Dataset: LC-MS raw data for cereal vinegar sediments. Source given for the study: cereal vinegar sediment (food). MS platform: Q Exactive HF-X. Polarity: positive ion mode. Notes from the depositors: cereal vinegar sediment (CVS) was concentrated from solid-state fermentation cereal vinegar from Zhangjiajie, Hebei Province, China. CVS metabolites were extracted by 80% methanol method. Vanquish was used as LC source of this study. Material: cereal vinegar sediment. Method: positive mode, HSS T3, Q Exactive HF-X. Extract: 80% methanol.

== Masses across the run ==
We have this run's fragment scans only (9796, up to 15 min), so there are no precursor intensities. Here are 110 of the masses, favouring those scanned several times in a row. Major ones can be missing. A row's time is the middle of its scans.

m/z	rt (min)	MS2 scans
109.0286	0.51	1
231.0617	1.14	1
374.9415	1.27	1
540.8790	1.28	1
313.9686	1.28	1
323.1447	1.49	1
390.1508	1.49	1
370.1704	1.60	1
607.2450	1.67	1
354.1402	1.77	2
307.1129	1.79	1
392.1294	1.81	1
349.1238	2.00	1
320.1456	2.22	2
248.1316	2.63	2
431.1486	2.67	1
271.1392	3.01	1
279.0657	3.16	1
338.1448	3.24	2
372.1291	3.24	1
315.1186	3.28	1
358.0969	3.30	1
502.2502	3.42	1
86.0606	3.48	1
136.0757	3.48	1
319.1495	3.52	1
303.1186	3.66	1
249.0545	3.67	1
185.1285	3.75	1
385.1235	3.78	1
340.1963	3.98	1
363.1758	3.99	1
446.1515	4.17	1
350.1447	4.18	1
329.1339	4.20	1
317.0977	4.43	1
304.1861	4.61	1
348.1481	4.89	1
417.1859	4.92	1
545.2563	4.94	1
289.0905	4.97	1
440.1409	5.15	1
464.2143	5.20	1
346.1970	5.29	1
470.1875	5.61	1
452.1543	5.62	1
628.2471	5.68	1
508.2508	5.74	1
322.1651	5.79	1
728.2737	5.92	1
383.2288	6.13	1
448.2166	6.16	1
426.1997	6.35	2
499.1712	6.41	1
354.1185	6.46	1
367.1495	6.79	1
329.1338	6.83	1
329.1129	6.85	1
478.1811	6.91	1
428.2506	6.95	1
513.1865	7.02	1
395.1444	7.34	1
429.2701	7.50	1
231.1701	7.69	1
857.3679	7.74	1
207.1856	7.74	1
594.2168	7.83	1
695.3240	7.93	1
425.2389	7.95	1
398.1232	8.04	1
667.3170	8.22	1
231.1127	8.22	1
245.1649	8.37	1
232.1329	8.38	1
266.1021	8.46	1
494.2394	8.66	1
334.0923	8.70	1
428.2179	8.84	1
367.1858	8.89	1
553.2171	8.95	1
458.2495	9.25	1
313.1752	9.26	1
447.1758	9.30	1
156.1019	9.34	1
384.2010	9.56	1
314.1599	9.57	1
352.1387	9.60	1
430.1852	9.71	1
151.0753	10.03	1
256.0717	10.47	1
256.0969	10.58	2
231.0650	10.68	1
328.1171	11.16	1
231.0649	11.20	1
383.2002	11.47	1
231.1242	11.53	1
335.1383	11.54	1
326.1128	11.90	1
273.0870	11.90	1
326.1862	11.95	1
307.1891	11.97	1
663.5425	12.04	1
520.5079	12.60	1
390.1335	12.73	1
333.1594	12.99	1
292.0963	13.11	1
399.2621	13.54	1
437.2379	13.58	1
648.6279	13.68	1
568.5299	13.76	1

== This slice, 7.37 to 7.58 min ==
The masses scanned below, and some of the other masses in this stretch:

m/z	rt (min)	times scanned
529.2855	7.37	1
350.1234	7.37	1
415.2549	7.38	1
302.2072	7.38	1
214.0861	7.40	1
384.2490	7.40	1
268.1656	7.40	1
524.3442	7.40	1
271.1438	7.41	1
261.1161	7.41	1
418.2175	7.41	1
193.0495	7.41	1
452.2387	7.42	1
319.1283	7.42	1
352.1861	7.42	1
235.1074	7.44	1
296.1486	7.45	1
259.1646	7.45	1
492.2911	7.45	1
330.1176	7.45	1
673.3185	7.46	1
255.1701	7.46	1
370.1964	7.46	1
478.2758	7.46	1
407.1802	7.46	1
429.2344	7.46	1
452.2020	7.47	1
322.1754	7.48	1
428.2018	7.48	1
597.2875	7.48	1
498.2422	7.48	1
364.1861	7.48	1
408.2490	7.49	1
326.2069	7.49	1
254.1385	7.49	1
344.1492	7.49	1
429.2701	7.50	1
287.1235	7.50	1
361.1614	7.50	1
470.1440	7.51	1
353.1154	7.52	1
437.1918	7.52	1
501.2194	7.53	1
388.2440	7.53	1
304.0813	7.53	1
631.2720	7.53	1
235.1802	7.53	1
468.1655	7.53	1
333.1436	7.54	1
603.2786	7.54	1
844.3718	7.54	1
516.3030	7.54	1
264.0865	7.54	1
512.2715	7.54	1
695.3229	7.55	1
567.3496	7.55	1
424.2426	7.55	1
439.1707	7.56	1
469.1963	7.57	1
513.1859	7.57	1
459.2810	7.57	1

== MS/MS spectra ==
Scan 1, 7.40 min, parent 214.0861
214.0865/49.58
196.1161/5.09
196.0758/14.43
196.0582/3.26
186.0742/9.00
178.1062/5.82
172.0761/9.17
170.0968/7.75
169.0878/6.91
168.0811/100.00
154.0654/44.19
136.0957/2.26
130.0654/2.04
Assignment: Ion C13H12NO2+, likely [M+H]+ of C13H11NO2; structure open. Estimated probability 0.90.
Possible structures for C13H11NO2 [M+H]+ (probability):
5-(1H-indol-3-yl)penta-2,4-dienoic acid, O=C(O)C=CC=Cc1c[nH]c2ccccc12 7%
2-(3H-pyrrolo[1,2-a]indol-3-yl)acetic acid, O=C(O)CC1C=Cn2c1cc1ccccc12 5%
not listed 88%
Peak assignments:
214.0865 C13H12NO2+ (precursor)
196.0758 C13H10NO+ (loss of H2O)
172.0761 C11H10NO+ (loss of C2H2O)
170.0968 C12H12N+ (loss of CO2)
168.0811 C12H10N+ (loss of CH2O2)
154.0654 C11H8N+ (loss of C2H4O2)

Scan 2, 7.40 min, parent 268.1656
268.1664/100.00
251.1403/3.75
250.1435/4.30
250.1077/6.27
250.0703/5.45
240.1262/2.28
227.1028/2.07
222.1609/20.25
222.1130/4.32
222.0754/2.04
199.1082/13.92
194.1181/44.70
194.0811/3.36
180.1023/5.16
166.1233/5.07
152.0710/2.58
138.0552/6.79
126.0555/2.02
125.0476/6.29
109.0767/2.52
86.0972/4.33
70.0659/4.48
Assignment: Composition C13H22N3O3+; not identified further. Estimated probability 0.99.
Peak assignments:
268.1664 C13H22N3O3+ (precursor)
251.1403 C13H19N2O3+ (loss of NH3)
222.1609 C12H20N3O+ (loss of CH2O2)
222.1130 C12H16NO3+ (loss of CH6N2)
199.1082 C9H15N2O3+ (loss of C4H7N)
194.1181 C11H16NO2+ (loss of C2H6N2O)
194.0811 C10H12NO3+ (loss of C3H10N2)
180.1023 C10H14NO2+ (loss of C3H8N2O)
166.1233 C10H16NO+ (loss of C3H6N2O2)
152.0710 C8H10NO2+ (loss of C5H12N2O)
138.0552 C7H8NO2+ (loss of C6H14N2O)
126.0555 C6H8NO2+ (loss of C7H14N2O)
125.0476 C6H7NO2+•
109.0767 C6H9N2+ (loss of C7H13NO3)
86.0972 C5H12N+ (loss of C8H10N2O3)
70.0659 C4H8N+ (loss of C9H14N2O3)

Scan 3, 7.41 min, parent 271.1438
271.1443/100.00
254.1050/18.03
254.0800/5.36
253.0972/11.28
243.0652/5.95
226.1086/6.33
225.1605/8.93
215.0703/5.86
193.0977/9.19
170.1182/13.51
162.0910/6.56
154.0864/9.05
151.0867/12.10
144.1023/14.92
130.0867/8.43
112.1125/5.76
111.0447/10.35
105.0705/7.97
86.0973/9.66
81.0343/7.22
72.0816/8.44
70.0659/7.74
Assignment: Tentative composition C16H19N2O2+. This spectrum alone may not be enough to confirm it. Estimated probability 0.54.
Peak assignments:
271.1443 C16H19N2O2+ (precursor)
193.0977 C10H13N2O2+ (loss of C6H6)
154.0864 C8H12NO2+ (loss of C8H7N)
151.0867 C8H11N2O+ (loss of C8H8O)
144.1023 C7H14NO2+ (loss of C9H5N)
130.0867 C6H12NO2+ (loss of C10H7N)
112.1125 C7H14N+ (loss of C9H5NO2)
111.0447 C6H7O2+ (loss of C10H12N2)
105.0705 C8H9+ (loss of C8H10N2O2)
86.0973 C5H12N+ (loss of C11H7NO2)
81.0343 C5H5O+ (loss of C11H14N2O)
72.0816 C4H10N+ (loss of C12H9NO2)
70.0659 C4H8N+

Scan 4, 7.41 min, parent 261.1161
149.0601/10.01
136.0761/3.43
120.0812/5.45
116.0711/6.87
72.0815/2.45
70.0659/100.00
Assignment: By mass alone: 120.0812 C8H10N+, 70.0659 C4H8N+. Often a marker: 70.0659 (proline immonium); isomers are possible. Ranked ion formulas (unconfirmed): C15H18ClN2+ 0.10. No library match.

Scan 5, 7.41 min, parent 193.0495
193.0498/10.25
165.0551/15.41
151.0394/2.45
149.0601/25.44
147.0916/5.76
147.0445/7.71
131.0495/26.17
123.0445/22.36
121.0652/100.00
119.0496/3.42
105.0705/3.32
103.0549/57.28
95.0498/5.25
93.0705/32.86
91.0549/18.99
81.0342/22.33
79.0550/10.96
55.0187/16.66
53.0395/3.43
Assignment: Level 3: related to the [M+H-H2O]+ ion of Genipin, COC(=O)C1=COC(O)C2C(CO)=CCC12, with -CH4 (-16.0313 Da). Ion formula C10H9O4+. The formula is firmer than the structure.
Peak assignments:
193.0498 C10H9O4+ (precursor)
165.0551 C9H9O3+ (loss of CO)
151.0394 C8H7O3+ (loss of C2H2O)
149.0601 C9H9O2+ (loss of CO2)
147.0445 C9H7O2+ (loss of CH2O2)
131.0495 C9H7O+ (loss of CH2O3)
121.0652 C8H9O+ (loss of C2O3)
119.0496 C8H7O+ (loss of C2H2O3)
105.0705 C8H9+ (loss of C2O4)
103.0549 C8H7+ (loss of C2H2O4)
95.0498 C6H7O+ (loss of C4H2O3)
93.0705 C7H9+ (loss of C3O4)
91.0549 C7H7+ (loss of C3H2O4)
81.0342 C5H5O+ (loss of C5H4O3)
79.0550 C6H7+ (loss of C4H2O4)
55.0187 C3H3O+ (loss of C7H6O3)
53.0395 C4H5+ (loss of C6H4O4)

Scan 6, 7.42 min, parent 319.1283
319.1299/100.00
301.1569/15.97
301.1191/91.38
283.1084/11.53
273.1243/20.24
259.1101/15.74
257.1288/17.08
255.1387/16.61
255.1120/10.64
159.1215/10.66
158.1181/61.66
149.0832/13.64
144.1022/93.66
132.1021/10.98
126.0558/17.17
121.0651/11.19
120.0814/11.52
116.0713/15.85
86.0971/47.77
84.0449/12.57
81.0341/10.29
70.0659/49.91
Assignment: Composition C16H19N2O5+; not identified further. Estimated probability 0.98.
Peak assignments:
319.1299 C16H19N2O5+ (precursor)
301.1191 C16H17N2O4+ (loss of H2O)
283.1084 C16H15N2O3+ (loss of 2 H2O)
273.1243 C15H17N2O3+ (loss of CH2O2)
257.1288 C15H17N2O2+ (loss of CH2O3)
255.1120 C12H17NO5+•
149.0832 C9H11NO+•
144.1022 C7H14NO2+ (loss of C9H5NO3)
132.1021 C6H14NO2+ (loss of C10H5NO3)
126.0558 C6H8NO2+ (loss of C10H11NO3)
121.0651 C8H9O+ (loss of C8H10N2O4)
120.0814 C8H10N+ (loss of C8H9NO5)
116.0713 C5H10NO2+
86.0971 C5H12N+
84.0449 C4H6NO+
81.0341 C5H5O+
70.0659 C4H8N+

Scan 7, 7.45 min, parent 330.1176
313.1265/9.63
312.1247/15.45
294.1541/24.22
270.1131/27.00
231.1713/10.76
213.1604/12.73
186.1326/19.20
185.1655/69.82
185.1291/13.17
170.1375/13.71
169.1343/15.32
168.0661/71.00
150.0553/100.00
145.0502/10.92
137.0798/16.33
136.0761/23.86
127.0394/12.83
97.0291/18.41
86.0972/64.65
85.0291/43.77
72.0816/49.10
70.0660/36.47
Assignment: [M+H]+ of C14H19NO8; probably Lithospermoside, N#CC=C1C=CC(O)C(O)C1OC1OC(CO)C(O)C(O)C1O or a near isomer. Estimated probability 0.71.
Possible structures for C14H19NO8 [M+H]+ (probability):
Lithospermoside, N#CC=C1C=CC(O)C(O)C1OC1OC(CO)C(O)C(O)C1O 16%
not listed 84%
Peak assignments:
168.0661 C8H10NO3+ (loss of C6H10O5)
150.0553 C8H8NO2+ (loss of C6H12O6)
145.0502 C6H9O4+ (loss of C8H11NO4)
136.0761 C8H10NO+ (loss of C6H10O7)
127.0394 C6H7O3+
97.0291 C5H5O2+
86.0972 C5H12N+
85.0291 C4H5O2+
72.0816 C4H10N+
70.0660 C4H8N+

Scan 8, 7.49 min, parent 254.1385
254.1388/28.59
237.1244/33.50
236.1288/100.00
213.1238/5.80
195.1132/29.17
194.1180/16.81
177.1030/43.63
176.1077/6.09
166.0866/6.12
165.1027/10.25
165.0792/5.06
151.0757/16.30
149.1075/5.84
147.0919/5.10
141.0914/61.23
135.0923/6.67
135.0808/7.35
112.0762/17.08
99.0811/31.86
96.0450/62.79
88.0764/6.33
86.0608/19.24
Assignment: Composition C13H20NO4+; not identified further. Estimated probability 0.98.
Peak assignments:
254.1388 C13H20NO4+ (precursor)
236.1288 C13H18NO3+ (loss of H2O)
194.1180 C11H16NO2+ (loss of C2H4O2)
176.1077 C11H14NO+ (loss of C2H6O3)
166.0866 C9H12NO2+ (loss of C4H8O2)
151.0757 C9H11O2+ (loss of C4H9NO2)
141.0914 C8H13O2+ (loss of C5H7NO2)
135.0808 C9H11O+ (loss of C4H9NO3)
112.0762 C6H10NO+ (loss of C7H10O3)
99.0811 C6H11O+ (loss of C7H9NO3)
96.0450 C5H6NO+ (loss of C8H14O3)
88.0764 C4H10NO+ (loss of C9H10O3)
86.0608 C4H8NO+ (loss of C9H12O3)

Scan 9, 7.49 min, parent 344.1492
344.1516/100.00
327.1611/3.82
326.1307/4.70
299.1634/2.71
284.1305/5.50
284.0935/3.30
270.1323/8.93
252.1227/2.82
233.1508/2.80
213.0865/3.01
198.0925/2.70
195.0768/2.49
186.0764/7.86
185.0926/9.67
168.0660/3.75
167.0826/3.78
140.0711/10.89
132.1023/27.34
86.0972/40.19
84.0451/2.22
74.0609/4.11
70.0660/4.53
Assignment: Mass differences fit C2H4O2 to 284.1305. By mass alone: 168.0660 C8H10NO3+, 167.0826 C8H11N2O2+, 140.0711 C7H10NO2+, 132.1023 C6H14NO2+, 86.0972 C5H12N+, 84.0451 C4H6NO+, 74.0609 C3H8NO+, 70.0660 C4H8N+. Often a marker: 86.0972 (leucine or isoleucine immonium); isomers are possible. Formula: undetermined. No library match.

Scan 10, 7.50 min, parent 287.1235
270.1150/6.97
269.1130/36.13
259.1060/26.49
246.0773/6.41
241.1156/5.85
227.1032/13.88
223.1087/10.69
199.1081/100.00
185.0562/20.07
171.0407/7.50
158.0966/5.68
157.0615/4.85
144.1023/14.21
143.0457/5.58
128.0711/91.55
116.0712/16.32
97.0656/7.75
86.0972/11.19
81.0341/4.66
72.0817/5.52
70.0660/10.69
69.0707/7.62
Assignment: Ion C12H19N2O6+, likely [M+H]+ of C12H18N2O6; structure open. Estimated probability 0.92.
Peak assignments:
259.1060 C11H17NO6+•
227.1032 C10H15N2O4+ (loss of C2H4O2)
223.1087 C11H15N2O3+ (loss of CH2O2 + H2O)
199.1081 C9H15N2O3+ (loss of C3H4O3)
185.0562 C7H9N2O4+ (loss of C5H10O2)
171.0407 C6H7N2O4+ (loss of C6H12O2)
158.0966 C11H12N+
157.0615 C6H9N2O3+ (loss of C6H10O3)
144.1023 C7H14NO2+ (loss of C5H5NO4)
143.0457 C5H7N2O3+ (loss of C7H12O3)
128.0711 C6H10NO2+ (loss of C6H9NO4)
116.0712 C5H10NO2+ (loss of C7H9NO4)
97.0656 C6H9O+ (loss of C6H10N2O5)
86.0972 C5H12N+
81.0341 C5H5O+
72.0817 C4H10N+
70.0660 C4H8N+
69.0707 C5H9+

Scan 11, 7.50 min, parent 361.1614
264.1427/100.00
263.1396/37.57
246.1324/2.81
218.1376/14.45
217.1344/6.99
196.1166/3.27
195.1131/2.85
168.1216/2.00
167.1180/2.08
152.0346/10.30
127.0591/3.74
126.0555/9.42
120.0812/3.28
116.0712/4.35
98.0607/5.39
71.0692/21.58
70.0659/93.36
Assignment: By mass alone: 126.0555 C6H8NO2+, 98.0607 C5H8NO+, 70.0659 C4H8N+. Often a marker: 70.0659 (proline immonium); isomers are possible. Formula: undetermined. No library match.

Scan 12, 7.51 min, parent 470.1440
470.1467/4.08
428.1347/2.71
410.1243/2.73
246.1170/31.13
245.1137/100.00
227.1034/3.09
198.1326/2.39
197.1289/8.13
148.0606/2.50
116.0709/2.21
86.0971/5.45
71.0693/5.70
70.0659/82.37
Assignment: By mass alone: 86.0971 C5H12N+, 70.0659 C4H8N+. Often a marker: 70.0659 (proline immonium); isomers are possible. Formula: undetermined. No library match.

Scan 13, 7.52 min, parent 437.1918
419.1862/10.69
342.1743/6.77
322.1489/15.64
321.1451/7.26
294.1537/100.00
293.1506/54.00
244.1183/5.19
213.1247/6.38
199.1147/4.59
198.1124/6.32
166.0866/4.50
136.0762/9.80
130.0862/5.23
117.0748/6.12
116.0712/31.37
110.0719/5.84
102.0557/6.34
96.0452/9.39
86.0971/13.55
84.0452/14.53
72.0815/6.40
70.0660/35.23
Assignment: By mass alone: 136.0762 C8H10NO+, 116.0712 C5H10NO2+, 110.0719 C5H8N3+, 102.0557 C4H8NO2+, 96.0452 C5H6NO+, 86.0971 C5H12N+, 84.0452 C4H6NO+, 72.0815 C4H10N+, 70.0660 C4H8N+. Often a marker: 70.0660 (proline immonium); isomers are possible. Formula: undetermined. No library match.

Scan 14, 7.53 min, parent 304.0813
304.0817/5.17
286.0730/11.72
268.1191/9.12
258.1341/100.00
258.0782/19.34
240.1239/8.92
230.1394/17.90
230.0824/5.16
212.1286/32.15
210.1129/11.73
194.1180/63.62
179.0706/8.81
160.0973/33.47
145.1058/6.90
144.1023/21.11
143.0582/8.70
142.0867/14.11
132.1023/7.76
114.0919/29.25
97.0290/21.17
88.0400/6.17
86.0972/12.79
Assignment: Mass differences fit H2O to 286.0730, CH2O2 to 258.0782. By mass alone: 160.0973 C7H14NO3+, 144.1023 C7H14NO2+, 142.0867 C7H12NO2+, 132.1023 C6H14NO2+, 114.0919 C6H12NO+, 97.0290 C5H5O2+, 88.0400 C3H6NO2+, 86.0972 C5H12N+. Formula: undetermined. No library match.

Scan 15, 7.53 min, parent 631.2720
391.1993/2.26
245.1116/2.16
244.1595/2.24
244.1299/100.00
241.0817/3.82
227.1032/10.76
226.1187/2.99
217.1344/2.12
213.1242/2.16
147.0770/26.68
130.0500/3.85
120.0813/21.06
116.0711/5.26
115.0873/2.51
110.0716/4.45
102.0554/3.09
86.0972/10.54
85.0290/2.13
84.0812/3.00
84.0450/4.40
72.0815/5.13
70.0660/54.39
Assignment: By mass alone: 147.0770 C5H11N2O3+, 120.0813 C8H10N+, 116.0711 C5H10NO2+, 86.0972 C5H12N+, 72.0815 C4H10N+, 70.0660 C4H8N+. Often a marker: 120.0813 (phenylalanine immonium), 70.0660 (proline immonium); isomers are possible. Formula: undetermined. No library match.

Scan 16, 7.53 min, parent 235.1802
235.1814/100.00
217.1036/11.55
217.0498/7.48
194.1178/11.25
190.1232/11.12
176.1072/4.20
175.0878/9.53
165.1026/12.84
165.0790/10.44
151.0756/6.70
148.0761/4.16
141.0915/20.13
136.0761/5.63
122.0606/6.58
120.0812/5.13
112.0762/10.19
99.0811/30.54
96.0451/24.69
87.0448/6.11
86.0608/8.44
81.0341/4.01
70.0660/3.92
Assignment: Mass differences fit C2H7N to 190.1232, C3H9N to 176.1072. By mass alone: 165.1026 C9H13N2O+, 136.0761 C8H10NO+, 122.0606 C7H8NO+, 120.0812 C8H10N+, 112.0762 C6H10NO+, 99.0811 C6H11O+, 96.0451 C5H6NO+, 86.0608 C4H8NO+, 81.0341 C5H5O+, 70.0660 C4H8N+. Often a marker: 136.0761 (tyrosine immonium), 120.0812 (phenylalanine immonium); isomers are possible. Formula: undetermined. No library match.

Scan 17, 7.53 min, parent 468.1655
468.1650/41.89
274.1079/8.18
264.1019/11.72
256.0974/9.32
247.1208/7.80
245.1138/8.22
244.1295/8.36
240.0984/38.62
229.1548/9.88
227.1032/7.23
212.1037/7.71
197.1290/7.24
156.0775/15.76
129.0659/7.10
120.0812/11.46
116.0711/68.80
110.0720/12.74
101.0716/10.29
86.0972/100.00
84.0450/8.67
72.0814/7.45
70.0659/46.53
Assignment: By mass alone: 156.0775 C6H10N3O2+, 129.0659 C5H9N2O2+, 120.0812 C8H10N+, 116.0711 C5H10NO2+, 110.0720 C5H8N3+, 101.0716 C4H9N2O+, 86.0972 C5H12N+, 84.0450 C4H6NO+, 72.0814 C4H10N+, 70.0659 C4H8N+. Often a marker: 86.0972 (leucine or isoleucine immonium), 70.0659 (proline immonium); isomers are possible. Ranked ion formulas (unconfirmed): C26H22N5O4+ 0.09. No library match.

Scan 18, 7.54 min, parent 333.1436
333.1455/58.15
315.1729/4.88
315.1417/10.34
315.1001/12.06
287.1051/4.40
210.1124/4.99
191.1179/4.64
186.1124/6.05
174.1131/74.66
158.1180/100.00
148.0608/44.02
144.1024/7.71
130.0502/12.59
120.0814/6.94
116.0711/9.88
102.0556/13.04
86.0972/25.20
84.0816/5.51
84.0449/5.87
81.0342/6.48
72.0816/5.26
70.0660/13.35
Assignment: Ion C17H21N2O5+, likely [M+H]+ of C17H20N2O5; structure open. Estimated probability 0.85.
Peak assignments:
333.1455 C17H21N2O5+ (precursor)
287.1051 C15H15N2O4+ (loss of C2H6O)
191.1179 C11H15N2O+ (loss of C6H6O4)
186.1124 C9H16NO3+ (loss of C8H5NO2)
174.1131 C8H16NO3+ (loss of C9H5NO2)
158.1180 C8H16NO2+ (loss of C9H5NO3)
148.0608 C5H10NO4+ (loss of C12H11NO)
144.1024 C7H14NO2+ (loss of C10H7NO3)
130.0502 C5H8NO3+
120.0814 C8H10N+
116.0711 C5H10NO2+
102.0556 C4H8NO2+
86.0972 C5H12N+
84.0816 C5H10N+
84.0449 C4H6NO+
81.0342 C5H5O+
72.0816 C4H10N+
70.0660 C4H8N+

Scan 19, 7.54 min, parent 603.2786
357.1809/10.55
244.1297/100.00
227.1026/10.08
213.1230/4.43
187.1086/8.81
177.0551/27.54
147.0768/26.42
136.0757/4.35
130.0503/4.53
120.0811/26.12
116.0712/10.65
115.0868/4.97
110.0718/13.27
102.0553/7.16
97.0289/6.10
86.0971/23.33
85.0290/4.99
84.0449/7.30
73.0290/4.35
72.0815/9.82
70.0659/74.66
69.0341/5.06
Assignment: By mass alone: 147.0768 C5H11N2O3+, 120.0811 C8H10N+, 116.0712 C5H10NO2+, 110.0718 C5H8N3+, 102.0553 C4H8NO2+, 97.0289 C5H5O2+, 86.0971 C5H12N+, 84.0449 C4H6NO+, 72.0815 C4H10N+, 70.0659 C4H8N+, 69.0341 C4H5O+. Often a marker: 120.0811 (phenylalanine immonium), 86.0971 (leucine or isoleucine immonium), 70.0659 (proline immonium); isomers are possible. Formula: undetermined. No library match.

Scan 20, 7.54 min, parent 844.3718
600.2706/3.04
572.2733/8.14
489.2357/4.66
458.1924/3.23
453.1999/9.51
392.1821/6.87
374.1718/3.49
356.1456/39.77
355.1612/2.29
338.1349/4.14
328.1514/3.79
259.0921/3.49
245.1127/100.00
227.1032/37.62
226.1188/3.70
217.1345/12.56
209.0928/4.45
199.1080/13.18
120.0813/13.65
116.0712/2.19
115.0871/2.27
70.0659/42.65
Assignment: Tentative composition C39H54N7O14+. Estimated probability 0.53.
Peak assignments:
245.1127 C8H15N5O4+•
227.1032 C10H15N2O4+
217.1345 C13H17N2O+
209.0928 C10H13N2O3+
199.1080 C9H15N2O3+
120.0813 C8H10N+
70.0659 C4H8N+

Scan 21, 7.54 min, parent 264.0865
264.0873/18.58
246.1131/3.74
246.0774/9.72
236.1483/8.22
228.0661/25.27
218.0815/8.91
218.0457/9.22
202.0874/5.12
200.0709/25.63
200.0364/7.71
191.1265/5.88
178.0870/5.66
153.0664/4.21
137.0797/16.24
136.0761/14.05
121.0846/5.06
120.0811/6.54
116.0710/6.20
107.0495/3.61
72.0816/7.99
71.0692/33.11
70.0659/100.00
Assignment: Ion C13H14NO5+, likely [M+H]+ of C13H13NO5; structure open. Estimated probability 0.86.
Peak assignments:
264.0873 C13H14NO5+ (precursor)
246.0774 C13H12NO4+ (loss of H2O)
228.0661 C13H10NO3+ (loss of 2 H2O)
218.0815 C12H12NO3+ (loss of CH2O2)
218.0457 C11H8NO4+ (loss of C2H6O)
202.0874 C12H12NO2+ (loss of CH2O3)
200.0709 C12H10NO2+ (loss of CH2O2 + H2O)
178.0870 C10H12NO2+ (loss of C3H2O3)
136.0761 C8H10NO+ (loss of C5H4O4)
120.0811 C8H10N+ (loss of C5H4O5)
116.0710 C5H10NO2+ (loss of C8H4O3)
70.0659 C4H8N+ (loss of C9H6O5)

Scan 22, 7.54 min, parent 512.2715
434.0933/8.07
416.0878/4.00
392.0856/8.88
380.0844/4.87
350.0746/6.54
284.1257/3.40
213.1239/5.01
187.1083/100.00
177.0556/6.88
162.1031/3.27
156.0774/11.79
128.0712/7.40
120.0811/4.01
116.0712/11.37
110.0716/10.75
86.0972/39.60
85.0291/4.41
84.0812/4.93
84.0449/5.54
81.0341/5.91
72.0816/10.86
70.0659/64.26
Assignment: By mass alone: 156.0774 C6H10N3O2+, 128.0712 C6H10NO2+, 116.0712 C5H10NO2+, 110.0716 C5H8N3+, 86.0972 C5H12N+, 84.0449 C4H6NO+, 81.0341 C5H5O+, 72.0816 C4H10N+, 70.0659 C4H8N+. Often a marker: 86.0972 (leucine or isoleucine immonium), 70.0659 (proline immonium); isomers are possible. Formula: undetermined. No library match.

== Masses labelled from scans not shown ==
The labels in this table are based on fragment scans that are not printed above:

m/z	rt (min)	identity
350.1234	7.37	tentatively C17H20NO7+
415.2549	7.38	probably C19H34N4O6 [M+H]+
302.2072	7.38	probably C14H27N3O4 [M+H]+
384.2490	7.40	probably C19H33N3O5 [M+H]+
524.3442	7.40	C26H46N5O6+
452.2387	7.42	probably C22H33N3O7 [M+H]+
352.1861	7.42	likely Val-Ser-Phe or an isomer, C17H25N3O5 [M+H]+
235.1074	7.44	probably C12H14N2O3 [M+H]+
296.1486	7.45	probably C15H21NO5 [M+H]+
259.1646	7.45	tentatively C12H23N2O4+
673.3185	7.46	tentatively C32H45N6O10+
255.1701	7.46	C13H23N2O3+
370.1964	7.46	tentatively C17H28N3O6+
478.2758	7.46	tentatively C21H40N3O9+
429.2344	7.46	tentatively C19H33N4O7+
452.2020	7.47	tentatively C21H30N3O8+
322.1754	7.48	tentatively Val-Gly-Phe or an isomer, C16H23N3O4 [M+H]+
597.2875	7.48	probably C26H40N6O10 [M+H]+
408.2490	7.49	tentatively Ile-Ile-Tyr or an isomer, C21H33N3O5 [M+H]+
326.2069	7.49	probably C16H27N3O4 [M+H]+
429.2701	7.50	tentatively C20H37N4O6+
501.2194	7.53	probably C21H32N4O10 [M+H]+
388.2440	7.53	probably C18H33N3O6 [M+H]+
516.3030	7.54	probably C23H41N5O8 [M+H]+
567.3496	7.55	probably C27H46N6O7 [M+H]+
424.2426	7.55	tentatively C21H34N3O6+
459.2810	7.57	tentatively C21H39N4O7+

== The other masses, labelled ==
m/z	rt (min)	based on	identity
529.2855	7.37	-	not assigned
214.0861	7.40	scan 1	probably C13H11NO2 [M+H]+
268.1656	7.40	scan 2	C13H22N3O3+
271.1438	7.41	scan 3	tentatively C16H19N2O2+
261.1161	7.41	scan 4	not assigned
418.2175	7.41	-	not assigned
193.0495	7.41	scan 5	C10H9O4+
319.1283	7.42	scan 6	C16H19N2O5+
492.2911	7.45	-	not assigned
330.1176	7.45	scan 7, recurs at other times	likely Lithospermoside or an isomer, C14H19NO8 [M+H]+ (perhaps background, or a peak's tail)
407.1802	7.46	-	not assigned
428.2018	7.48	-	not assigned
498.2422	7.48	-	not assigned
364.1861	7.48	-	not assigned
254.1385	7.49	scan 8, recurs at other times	C13H20NO4+ (perhaps background, or a peak's tail)
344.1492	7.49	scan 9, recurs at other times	not assigned (perhaps background, or a peak's tail)
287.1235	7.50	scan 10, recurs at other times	probably C12H18N2O6 [M+H]+ (perhaps background, or a peak's tail)
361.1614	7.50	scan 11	not assigned
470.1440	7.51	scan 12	not assigned
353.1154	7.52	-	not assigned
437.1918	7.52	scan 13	not assigned
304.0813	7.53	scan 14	not assigned
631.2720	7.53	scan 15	not assigned
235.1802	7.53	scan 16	not assigned
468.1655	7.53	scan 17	not assigned
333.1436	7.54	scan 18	probably C17H20N2O5 [M+H]+
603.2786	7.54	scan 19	not assigned
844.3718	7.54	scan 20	tentatively C39H54N7O14+
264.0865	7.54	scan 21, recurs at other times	probably C13H13NO5 [M+H]+ (perhaps background, or a peak's tail)
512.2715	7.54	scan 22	not assigned
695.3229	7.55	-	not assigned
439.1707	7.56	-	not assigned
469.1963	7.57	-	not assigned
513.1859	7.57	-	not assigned